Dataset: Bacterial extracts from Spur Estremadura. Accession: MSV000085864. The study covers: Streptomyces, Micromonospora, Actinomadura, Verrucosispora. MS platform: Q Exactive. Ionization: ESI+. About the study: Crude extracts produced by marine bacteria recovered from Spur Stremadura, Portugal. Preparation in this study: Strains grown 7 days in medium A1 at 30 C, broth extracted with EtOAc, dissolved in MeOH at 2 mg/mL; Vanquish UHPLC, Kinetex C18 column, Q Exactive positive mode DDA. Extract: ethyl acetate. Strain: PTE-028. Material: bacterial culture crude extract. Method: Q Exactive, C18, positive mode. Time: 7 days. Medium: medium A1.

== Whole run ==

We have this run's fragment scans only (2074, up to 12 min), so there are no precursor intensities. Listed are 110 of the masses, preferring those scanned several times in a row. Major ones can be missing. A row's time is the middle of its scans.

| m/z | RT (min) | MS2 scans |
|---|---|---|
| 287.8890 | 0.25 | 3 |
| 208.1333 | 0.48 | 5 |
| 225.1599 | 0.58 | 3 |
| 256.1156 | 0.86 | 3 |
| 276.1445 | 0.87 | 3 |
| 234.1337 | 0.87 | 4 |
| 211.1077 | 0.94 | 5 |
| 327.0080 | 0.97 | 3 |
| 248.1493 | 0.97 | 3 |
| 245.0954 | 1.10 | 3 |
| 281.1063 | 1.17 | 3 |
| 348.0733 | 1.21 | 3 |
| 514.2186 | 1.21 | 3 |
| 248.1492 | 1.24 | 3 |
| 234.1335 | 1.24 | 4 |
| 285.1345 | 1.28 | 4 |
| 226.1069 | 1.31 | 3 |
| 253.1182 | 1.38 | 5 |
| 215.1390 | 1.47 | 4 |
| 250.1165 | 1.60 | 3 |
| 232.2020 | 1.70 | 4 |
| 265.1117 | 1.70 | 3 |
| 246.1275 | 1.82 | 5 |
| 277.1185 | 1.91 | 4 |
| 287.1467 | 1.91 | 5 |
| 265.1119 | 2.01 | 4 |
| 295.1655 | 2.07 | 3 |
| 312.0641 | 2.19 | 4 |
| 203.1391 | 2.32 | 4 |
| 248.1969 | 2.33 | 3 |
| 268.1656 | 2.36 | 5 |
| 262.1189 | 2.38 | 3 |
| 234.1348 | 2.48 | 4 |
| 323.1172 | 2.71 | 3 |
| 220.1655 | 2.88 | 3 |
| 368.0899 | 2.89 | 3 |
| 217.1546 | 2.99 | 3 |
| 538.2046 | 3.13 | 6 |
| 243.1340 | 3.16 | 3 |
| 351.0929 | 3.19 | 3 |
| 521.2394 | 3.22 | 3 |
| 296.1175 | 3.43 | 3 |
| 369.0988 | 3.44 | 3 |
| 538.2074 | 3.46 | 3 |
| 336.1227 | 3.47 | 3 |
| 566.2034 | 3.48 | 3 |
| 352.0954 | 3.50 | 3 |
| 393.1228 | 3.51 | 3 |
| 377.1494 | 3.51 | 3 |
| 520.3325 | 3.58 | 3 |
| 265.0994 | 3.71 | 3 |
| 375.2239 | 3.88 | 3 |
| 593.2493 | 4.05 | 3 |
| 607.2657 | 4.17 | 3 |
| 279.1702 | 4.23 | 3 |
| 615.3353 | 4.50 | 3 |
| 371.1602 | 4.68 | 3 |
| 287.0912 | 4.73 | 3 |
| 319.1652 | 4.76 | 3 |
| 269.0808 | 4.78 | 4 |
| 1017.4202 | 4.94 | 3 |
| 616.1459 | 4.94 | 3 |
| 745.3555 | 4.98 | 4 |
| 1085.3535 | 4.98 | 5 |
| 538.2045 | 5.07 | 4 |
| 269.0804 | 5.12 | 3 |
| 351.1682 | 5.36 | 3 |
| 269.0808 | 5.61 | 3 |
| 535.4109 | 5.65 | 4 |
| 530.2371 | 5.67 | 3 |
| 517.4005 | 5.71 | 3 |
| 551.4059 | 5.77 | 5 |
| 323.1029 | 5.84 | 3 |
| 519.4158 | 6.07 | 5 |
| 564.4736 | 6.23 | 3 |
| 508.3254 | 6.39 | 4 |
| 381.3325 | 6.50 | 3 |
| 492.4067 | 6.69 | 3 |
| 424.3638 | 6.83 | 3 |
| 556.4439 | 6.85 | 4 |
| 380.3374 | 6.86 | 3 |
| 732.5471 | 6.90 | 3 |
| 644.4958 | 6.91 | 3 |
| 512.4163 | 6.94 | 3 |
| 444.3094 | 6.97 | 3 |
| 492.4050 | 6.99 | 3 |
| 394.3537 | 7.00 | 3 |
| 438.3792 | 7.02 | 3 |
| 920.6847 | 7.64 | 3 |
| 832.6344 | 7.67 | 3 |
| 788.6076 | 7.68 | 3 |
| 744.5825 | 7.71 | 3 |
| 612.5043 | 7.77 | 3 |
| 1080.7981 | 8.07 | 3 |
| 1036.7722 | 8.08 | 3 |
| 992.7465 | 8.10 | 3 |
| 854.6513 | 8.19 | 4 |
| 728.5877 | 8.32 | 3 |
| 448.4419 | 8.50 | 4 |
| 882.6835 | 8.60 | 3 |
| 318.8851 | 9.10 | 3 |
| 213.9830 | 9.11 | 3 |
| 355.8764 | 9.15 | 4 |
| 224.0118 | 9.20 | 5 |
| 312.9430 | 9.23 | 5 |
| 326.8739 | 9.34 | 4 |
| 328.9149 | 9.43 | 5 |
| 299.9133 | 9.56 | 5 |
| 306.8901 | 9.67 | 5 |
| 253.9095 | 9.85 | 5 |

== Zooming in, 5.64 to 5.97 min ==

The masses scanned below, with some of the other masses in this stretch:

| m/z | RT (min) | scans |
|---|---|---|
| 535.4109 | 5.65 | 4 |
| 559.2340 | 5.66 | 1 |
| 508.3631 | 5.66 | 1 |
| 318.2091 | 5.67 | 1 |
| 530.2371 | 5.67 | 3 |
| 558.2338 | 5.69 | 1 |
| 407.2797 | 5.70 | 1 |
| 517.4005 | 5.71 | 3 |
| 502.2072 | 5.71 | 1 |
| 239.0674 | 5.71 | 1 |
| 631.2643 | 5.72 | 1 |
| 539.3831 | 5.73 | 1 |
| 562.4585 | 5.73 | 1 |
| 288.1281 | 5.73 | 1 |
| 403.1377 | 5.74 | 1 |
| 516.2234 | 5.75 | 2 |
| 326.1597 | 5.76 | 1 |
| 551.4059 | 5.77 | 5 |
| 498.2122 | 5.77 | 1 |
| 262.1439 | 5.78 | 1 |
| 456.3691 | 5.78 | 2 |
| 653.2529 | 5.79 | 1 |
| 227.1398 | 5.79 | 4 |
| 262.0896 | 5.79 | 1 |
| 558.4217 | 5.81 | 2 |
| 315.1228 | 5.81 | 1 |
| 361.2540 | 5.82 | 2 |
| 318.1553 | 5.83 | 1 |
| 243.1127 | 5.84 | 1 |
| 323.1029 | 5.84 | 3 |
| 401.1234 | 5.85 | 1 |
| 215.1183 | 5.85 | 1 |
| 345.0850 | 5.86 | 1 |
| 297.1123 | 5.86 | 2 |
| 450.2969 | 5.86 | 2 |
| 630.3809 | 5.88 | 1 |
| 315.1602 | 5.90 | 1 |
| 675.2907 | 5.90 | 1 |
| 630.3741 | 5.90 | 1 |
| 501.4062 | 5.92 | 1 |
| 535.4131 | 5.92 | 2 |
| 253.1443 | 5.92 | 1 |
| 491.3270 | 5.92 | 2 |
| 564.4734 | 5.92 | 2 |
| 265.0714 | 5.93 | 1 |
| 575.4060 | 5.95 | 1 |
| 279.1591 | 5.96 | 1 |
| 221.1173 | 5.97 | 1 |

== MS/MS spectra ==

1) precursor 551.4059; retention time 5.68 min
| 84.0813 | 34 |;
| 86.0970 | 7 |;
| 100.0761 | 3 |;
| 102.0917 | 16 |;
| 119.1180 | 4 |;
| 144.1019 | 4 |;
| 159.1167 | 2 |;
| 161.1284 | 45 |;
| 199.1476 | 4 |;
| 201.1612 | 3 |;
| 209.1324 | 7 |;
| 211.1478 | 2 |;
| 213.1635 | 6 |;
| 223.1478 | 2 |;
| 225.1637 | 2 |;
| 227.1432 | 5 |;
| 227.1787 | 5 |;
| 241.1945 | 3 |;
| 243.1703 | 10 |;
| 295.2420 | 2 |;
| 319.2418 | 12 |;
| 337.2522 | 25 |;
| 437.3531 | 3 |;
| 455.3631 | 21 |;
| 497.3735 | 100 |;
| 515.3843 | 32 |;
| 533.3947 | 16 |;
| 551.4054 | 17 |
Fragments: 533.3947 C31H53N2O5+, 515.3843 C31H51N2O4+, 497.3735 C31H49N2O3+, 161.1284 C7H17N2O2+. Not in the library, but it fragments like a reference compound (CC(CCC(=O)OCC(C)(C)N)C1CCC2C3C(O)CC4CC(O)CCC4(C)C3CC(O)C12C) offset by +71.0371 = +C3H5NO. Formula C31H54N2O6, [M+H]+. Treat the relationship as a lead only.

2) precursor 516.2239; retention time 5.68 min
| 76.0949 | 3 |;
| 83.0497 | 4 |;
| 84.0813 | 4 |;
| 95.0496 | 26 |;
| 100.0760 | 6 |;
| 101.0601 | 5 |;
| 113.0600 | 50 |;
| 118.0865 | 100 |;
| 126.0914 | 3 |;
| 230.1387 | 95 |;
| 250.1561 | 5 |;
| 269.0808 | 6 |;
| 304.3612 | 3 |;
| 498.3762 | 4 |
Fragments: 230.1387 C11H20NO4+, 118.0865 C5H12NO2+. Tentatively Actinoflavoside, CC(O)C(C)C(=O)NC1CC(Oc2cc(CO)c3c(c2O)OC(c2ccccc2)CC3=O)OC(C)C1O or a related isomer (C27H33NO9, [M+H]+). Estimated probability 0.51.
Ranked candidates for C27H33NO9 [M+H]+: Actinoflavoside, CC(O)C(C)C(=O)NC1CC(Oc2cc(CO)c3c(c2O)OC(c2ccccc2)CC3=O)OC(C)C1O (33%); none of these (67%)

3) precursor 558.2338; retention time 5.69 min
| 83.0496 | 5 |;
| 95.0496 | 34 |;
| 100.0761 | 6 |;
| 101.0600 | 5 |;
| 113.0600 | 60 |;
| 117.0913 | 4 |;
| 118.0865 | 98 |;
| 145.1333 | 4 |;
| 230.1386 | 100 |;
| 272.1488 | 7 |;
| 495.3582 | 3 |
Best ion formula, uncertain: C29H36NO10+. Estimated probability 0.79.

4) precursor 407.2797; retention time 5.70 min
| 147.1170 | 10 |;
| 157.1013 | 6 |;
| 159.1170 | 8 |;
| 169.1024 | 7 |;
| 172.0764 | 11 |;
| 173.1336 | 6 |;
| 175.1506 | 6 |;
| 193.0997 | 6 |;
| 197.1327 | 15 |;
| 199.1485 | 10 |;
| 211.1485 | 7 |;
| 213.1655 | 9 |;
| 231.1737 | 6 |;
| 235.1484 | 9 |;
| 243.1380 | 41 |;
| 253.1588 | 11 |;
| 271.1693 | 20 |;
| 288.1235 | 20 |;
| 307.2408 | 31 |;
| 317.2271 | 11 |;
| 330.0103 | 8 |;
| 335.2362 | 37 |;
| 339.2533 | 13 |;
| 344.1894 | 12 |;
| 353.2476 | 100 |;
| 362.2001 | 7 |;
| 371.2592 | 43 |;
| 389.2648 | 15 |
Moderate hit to 3-alpha-7-beta-12-keto, CC(CCC(=O)O)C1CCC2C3C(O)CC4CC(O)CCC4(C)C3CC(=O)C12C; C24H38O5 as [M+H]+. The formula is firmer than the structure. Belongs to Steroids and steroid derivatives.

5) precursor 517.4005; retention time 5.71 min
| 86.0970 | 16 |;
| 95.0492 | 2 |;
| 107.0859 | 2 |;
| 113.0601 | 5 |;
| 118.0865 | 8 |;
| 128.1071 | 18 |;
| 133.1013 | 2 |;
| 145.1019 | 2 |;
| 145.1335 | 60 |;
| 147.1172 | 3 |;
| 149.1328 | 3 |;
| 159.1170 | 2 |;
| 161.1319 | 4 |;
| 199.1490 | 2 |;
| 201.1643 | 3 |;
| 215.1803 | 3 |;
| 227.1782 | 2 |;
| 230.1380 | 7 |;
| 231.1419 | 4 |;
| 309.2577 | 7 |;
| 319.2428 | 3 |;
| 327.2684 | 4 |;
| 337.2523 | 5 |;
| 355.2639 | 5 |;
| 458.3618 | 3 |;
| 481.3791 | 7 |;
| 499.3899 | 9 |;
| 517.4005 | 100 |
The ion is C31H53N2O4+. Estimated probability 1.00. Class: Steroids and steroid derivatives.

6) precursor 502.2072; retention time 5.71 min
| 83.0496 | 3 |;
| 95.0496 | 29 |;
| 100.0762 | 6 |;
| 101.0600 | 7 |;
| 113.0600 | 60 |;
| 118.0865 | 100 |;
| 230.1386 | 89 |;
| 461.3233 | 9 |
Formula candidates: C26H32NO9+, score 0.74. Assuming C26H32NO9+: assigned product ions: 230.1386 C11H20NO4+, 113.0600 C6H9O2+, 101.0600 C5H9O2+, 95.0496 C6H7O+.

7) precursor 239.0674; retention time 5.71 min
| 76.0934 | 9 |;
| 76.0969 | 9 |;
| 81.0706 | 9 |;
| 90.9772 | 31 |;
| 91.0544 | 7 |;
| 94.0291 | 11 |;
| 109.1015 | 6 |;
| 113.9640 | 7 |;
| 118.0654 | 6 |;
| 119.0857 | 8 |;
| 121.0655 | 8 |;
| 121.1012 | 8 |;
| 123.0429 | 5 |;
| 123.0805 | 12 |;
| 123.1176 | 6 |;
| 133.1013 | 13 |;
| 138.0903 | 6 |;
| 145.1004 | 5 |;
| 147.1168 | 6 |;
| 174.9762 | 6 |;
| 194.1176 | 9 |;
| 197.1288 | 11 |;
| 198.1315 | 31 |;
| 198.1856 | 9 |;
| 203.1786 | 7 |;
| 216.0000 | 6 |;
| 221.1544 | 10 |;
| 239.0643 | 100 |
By mass alone: 121.0655 C8H9O+, 119.0857 C9H11+, 94.0291 C5H4NO+, 91.0544 C7H7+, 81.0706 C6H9+.

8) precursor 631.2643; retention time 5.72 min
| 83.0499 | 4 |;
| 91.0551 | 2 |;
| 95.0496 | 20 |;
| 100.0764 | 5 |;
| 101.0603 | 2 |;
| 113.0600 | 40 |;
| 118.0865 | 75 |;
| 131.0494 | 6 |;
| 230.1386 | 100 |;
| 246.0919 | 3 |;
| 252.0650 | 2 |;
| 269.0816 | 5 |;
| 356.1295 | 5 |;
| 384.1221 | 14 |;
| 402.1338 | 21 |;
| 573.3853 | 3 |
By mass alone: 118.0865 C5H12NO2+, 113.0600 C6H9O2+, 95.0496 C6H7O+.

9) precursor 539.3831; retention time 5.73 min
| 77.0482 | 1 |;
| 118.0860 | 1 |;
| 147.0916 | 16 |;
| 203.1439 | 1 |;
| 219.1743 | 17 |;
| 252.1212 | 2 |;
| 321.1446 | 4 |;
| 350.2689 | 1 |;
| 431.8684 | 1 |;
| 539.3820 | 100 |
The ion is C31H52N2NaO4+. Estimated probability 0.98. Class: Steroids and steroid derivatives. This ion alone may not settle the call.

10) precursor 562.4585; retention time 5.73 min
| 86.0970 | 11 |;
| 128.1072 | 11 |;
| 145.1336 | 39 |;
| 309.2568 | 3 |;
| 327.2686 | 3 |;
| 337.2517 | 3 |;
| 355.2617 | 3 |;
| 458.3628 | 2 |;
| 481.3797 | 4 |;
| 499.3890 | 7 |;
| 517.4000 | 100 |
Precursor loses C2H7N to 517.4000. By mass alone: 128.1072 C7H14NO+, 86.0970 C5H12N+. Formula candidates: C33H60N3O4+, score 0.38.

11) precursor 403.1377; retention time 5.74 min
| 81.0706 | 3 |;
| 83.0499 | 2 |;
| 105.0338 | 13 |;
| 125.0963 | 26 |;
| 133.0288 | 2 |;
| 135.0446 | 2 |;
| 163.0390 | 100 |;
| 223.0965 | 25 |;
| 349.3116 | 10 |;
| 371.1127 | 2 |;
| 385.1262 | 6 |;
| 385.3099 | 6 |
Best ion formula, uncertain: C21H23O8+. This ion alone may not settle the call. Estimated probability 0.55.

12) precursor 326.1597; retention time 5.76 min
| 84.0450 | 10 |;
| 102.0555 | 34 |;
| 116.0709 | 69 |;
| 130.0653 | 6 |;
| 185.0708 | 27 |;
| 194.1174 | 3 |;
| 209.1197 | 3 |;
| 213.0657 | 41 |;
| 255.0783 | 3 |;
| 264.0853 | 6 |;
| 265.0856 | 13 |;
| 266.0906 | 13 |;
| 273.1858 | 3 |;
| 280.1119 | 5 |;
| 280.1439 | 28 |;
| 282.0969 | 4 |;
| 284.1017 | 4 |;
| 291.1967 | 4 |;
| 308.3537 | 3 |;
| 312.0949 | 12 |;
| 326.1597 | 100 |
By mass alone: 130.0653 C9H8N+, 116.0709 C5H10NO2+, 102.0555 C4H8NO2+, 84.0450 C4H6NO+.

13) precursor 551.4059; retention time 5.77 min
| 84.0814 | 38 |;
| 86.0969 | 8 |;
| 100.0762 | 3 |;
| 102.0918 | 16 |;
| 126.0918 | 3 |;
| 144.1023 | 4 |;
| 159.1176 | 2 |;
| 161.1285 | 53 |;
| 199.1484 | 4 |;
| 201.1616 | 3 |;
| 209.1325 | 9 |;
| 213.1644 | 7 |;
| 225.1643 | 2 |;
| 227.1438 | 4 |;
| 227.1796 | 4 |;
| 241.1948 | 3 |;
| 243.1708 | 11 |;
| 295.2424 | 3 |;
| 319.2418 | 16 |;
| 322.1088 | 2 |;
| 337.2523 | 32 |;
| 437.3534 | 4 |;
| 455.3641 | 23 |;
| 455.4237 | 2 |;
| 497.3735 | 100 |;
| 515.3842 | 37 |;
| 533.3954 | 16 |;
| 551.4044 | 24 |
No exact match. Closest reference: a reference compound, CC(CCC(=O)OCC(C)(C)N)C1CCC2C3C(O)CC4CC(O)CCC4(C)C3CC(O)C12C ([M+H]+ 480.3684), shifted by +71.0371 (+C3H5NO). That gives C31H54N2O6 ([M+H]+). The scaffold is a hypothesis.

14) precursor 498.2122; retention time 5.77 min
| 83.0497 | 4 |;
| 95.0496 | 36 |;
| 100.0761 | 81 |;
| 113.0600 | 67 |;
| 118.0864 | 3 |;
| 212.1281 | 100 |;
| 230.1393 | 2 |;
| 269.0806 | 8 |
Fragments: 212.1281 C11H18NO3+, 113.0600 C6H9O2+, 100.0761 C5H10NO+. The ion is C27H32NO8+. Estimated probability 0.95.

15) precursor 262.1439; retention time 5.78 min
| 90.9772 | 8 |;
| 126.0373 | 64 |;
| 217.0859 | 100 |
Precursor loses C2H7N to 217.0859. Best ion formula, uncertain: C15H20NO3+. Estimated probability 0.76.

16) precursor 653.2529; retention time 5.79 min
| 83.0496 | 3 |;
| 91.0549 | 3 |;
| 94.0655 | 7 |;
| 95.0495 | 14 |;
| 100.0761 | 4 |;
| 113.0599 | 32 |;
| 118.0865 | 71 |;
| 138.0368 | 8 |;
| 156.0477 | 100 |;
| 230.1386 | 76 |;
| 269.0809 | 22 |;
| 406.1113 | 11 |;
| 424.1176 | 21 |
By mass alone: 118.0865 C5H12NO2+, 113.0599 C6H9O2+, 95.0495 C6H7O+, 94.0655 C6H8N+.

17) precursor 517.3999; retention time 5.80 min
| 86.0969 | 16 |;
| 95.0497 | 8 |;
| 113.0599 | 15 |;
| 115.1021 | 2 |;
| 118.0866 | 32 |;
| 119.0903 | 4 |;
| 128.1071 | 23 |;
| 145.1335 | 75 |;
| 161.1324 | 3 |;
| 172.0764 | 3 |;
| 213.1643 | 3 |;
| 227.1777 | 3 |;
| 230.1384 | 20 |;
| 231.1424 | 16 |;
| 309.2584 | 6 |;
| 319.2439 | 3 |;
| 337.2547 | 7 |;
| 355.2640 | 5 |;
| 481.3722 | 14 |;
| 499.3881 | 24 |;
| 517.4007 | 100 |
The ion is C31H53N2O4+. Estimated probability 1.00. Class: Steroids and steroid derivatives.

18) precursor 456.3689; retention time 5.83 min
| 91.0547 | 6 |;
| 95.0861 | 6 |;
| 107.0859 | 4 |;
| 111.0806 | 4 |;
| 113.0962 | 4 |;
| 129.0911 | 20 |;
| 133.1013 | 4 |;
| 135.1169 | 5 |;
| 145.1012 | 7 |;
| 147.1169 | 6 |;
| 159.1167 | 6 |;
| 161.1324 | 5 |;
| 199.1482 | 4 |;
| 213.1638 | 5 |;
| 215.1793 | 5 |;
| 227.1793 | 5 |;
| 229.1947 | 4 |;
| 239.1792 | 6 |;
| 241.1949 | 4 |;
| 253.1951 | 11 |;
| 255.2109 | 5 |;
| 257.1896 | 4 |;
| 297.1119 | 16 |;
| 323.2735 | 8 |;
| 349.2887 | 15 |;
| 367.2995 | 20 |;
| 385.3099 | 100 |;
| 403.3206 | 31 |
Tentatively CC(O)C(O)CCC(C)C1CCC2C3C(O)CC4CC(O)CCC4(C)C3CC(O)C12C or a related isomer (C26H46O5, [M+NH4]+). Estimated probability 0.52. Class: Steroids and steroid derivatives.
Ranked candidates for C26H46O5 [M+NH4]+: CC(O)C(O)CCC(C)C1CCC2C3C(O)CC4CC(O)CCC4(C)C3CC(O)C12C (22%); CC(CCC(O)CCO)C1CCC2C3C(O)CC4CC(O)CCC4(C)C3CC(O)C12C (13%); none of these (65%)

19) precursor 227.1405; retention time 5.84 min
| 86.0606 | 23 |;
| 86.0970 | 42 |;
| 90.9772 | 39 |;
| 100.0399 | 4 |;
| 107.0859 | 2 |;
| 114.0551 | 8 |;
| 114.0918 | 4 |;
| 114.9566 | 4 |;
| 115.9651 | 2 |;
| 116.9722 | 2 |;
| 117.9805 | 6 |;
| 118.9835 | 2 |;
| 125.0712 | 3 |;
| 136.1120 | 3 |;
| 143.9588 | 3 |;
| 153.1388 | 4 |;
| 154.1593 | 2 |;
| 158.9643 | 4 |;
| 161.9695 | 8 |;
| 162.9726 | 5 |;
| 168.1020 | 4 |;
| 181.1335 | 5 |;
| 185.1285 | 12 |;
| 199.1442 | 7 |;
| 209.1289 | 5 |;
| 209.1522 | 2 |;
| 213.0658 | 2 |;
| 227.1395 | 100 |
Tentatively cyclo(L-Leu-L-4-Hyp), CC(C)CC1NC(=O)C2CC(O)CN2C1=O or a related isomer (C11H18N2O3, [M+H]+). Estimated probability 0.55. Class: Carboxylic acids and derivatives.
Ranked candidates for C11H18N2O3 [M+H]+: cyclo(L-Leu-L-4-Hyp), CC(C)CC1NC(=O)C2CC(O)CN2C1=O (9%); CCC(C)C1NC(=O)C2CC(O)CN2C1=O (3%); none of these (88%)

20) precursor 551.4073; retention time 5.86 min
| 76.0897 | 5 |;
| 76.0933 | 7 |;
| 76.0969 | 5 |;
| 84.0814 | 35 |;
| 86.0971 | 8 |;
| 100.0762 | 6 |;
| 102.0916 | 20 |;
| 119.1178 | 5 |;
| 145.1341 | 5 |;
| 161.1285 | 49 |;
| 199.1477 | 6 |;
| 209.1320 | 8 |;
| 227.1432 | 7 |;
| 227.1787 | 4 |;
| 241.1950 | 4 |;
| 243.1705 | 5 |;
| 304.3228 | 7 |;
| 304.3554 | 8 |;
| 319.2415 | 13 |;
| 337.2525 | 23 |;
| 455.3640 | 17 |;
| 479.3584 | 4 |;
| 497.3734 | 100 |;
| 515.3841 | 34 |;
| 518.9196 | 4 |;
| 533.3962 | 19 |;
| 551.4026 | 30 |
Precursor loses H2O to 533.3962. Assigned ions: 497.3734 C31H49N2O3+, 161.1285 C7H17N2O2+, 84.0814 C5H10N+. Likely formula C31H54N2O6 ([M+H]+, ion C31H55N2O6+). Estimated probability 0.86. Class: Steroids and steroid derivatives.
Ranked candidates for C31H54N2O6 [M+H]+: Murecholamide, CC(=O)N(O)CCCCCNC(=O)CCC(C)C1CCC2C3C(O)CC4CC(O)CCC4(C)C3CC(O)C12C (44%); none of these (56%)

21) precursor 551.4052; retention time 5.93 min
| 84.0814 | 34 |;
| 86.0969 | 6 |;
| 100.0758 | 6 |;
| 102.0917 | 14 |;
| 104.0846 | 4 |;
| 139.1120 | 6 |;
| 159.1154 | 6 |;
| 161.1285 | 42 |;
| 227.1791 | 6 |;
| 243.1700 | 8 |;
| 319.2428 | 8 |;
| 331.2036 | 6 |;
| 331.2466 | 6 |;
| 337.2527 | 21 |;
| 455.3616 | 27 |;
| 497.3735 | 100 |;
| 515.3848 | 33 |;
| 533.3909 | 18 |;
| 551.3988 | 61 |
Precursor loses 2 H2O to 515.3848, 3 H2O to 497.3735. By mass alone: 139.1120 C9H15O+, 102.0917 C5H12NO+, 86.0969 C5H12N+, 84.0814 C5H10N+.

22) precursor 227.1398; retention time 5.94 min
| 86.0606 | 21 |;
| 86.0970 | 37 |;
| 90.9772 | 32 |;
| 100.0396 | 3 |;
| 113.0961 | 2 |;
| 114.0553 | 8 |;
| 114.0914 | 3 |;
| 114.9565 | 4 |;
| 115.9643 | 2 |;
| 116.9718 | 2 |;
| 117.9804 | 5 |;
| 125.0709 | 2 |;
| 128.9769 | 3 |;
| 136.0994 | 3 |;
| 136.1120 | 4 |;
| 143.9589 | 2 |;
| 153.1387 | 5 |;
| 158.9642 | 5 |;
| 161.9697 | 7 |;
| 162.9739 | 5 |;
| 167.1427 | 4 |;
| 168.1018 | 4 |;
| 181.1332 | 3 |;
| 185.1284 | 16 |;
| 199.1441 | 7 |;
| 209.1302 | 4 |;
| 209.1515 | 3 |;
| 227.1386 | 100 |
Precursor loses H2O to 209.1302, CO to 199.1441, C2H2O to 185.1284, C2H2O3 to 153.1387. Assigned ions: 185.1284 C9H17N2O2+, 86.0970 C5H12N+, 86.0606 C4H8NO+. Tentatively cyclo(L-Leu-L-4-Hyp), CC(C)CC1NC(=O)C2CC(O)CN2C1=O or a related isomer (C11H18N2O3, [M+H]+). Estimated probability 0.55. Class: Carboxylic acids and derivatives.
Ranked candidates for C11H18N2O3 [M+H]+: cyclo(L-Leu-L-4-Hyp), CC(C)CC1NC(=O)C2CC(O)CN2C1=O (9%); CCC(C)C1NC(=O)C2CC(O)CN2C1=O (3%); none of these (88%)

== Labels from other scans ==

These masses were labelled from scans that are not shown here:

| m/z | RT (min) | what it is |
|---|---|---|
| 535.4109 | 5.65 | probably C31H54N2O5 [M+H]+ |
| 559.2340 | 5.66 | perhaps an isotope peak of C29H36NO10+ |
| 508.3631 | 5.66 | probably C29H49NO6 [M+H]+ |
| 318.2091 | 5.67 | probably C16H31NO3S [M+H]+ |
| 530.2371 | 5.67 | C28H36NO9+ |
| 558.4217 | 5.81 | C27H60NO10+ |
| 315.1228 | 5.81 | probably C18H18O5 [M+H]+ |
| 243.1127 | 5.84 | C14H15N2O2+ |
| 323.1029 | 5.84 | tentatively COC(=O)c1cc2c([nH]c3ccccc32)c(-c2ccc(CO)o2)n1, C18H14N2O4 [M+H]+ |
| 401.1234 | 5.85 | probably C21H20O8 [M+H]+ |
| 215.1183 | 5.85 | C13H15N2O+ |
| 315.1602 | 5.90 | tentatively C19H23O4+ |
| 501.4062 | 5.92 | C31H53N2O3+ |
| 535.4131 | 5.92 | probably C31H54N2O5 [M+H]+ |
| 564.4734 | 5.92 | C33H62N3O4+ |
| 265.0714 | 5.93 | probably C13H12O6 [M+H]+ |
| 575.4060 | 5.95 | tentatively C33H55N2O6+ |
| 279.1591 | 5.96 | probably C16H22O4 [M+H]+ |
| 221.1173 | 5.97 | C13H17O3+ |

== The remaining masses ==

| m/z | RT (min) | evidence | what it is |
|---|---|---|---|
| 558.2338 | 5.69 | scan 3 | tentatively C29H36NO10+ |
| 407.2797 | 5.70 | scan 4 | tentatively 3-alpha-7-beta-12-keto or an isomer, C24H38O5 [M+H]+ |
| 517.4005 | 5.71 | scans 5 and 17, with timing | probably [M+H-H2O]+ of the molecule that gives 535.4109 (C31H54N2O5) |
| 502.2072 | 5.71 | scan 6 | unlabelled |
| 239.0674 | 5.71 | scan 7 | unlabelled |
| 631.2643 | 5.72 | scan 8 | unlabelled |
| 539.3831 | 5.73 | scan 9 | probably C31H52N2NaO4+ |
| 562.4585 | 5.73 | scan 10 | unlabelled |
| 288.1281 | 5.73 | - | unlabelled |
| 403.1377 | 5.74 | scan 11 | tentatively C21H23O8+ |
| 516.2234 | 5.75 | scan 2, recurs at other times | tentatively Actinoflavoside or an isomer, C27H33NO9 [M+H]+ (perhaps background, or a peak's tail) |
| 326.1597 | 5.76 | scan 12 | unlabelled |
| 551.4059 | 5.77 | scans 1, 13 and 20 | probably C31H54N2O6 [M+H]+ |
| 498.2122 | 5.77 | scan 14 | C27H32NO8+ |
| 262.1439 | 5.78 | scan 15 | tentatively C15H20NO3+ |
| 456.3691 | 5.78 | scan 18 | tentatively CC(O)C(O)CCC(C)C1CCC2C3C(O)CC4CC(O)CCC4(C)C3CC(O)C12C or an isomer, C26H46O5 [M+NH4]+ |
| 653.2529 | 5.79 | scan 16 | unlabelled |
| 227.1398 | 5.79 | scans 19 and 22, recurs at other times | tentatively cyclo(L-Leu-L-4-Hyp) or an isomer, C11H18N2O3 [M+H]+ (perhaps background, or a peak's tail) |
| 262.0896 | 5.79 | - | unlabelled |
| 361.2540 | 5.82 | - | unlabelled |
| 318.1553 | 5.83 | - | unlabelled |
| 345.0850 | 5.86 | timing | probably [M+Na]+ of the molecule that gives 323.1029 (C18H14N2O4) |
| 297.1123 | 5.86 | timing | probably [M+H-H2O]+ of the molecule that gives 315.1228 (C18H18O5) |
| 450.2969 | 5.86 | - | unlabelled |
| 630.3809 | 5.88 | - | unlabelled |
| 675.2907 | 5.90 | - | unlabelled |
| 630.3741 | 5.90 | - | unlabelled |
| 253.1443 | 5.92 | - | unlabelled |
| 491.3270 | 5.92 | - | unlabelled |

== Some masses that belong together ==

- At 5.65 min, 2 masses probably come from one molecule, C31H54N2O5: 535.4109 [M+H]+ and 517.4005 [M+H-H2O]+.
- At 5.81 min, 2 masses probably come from one molecule, C18H18O5: 315.1228 [M+H]+ and 297.1123 [M+H-H2O]+.
- At 5.84 min, 2 masses probably come from one molecule, tentatively COC(=O)c1cc2c([nH]c3ccccc32)c(-c2ccc(CO)o2)n1 (C18H14N2O4): 323.1029 [M+H]+ and 345.0850 [M+Na]+.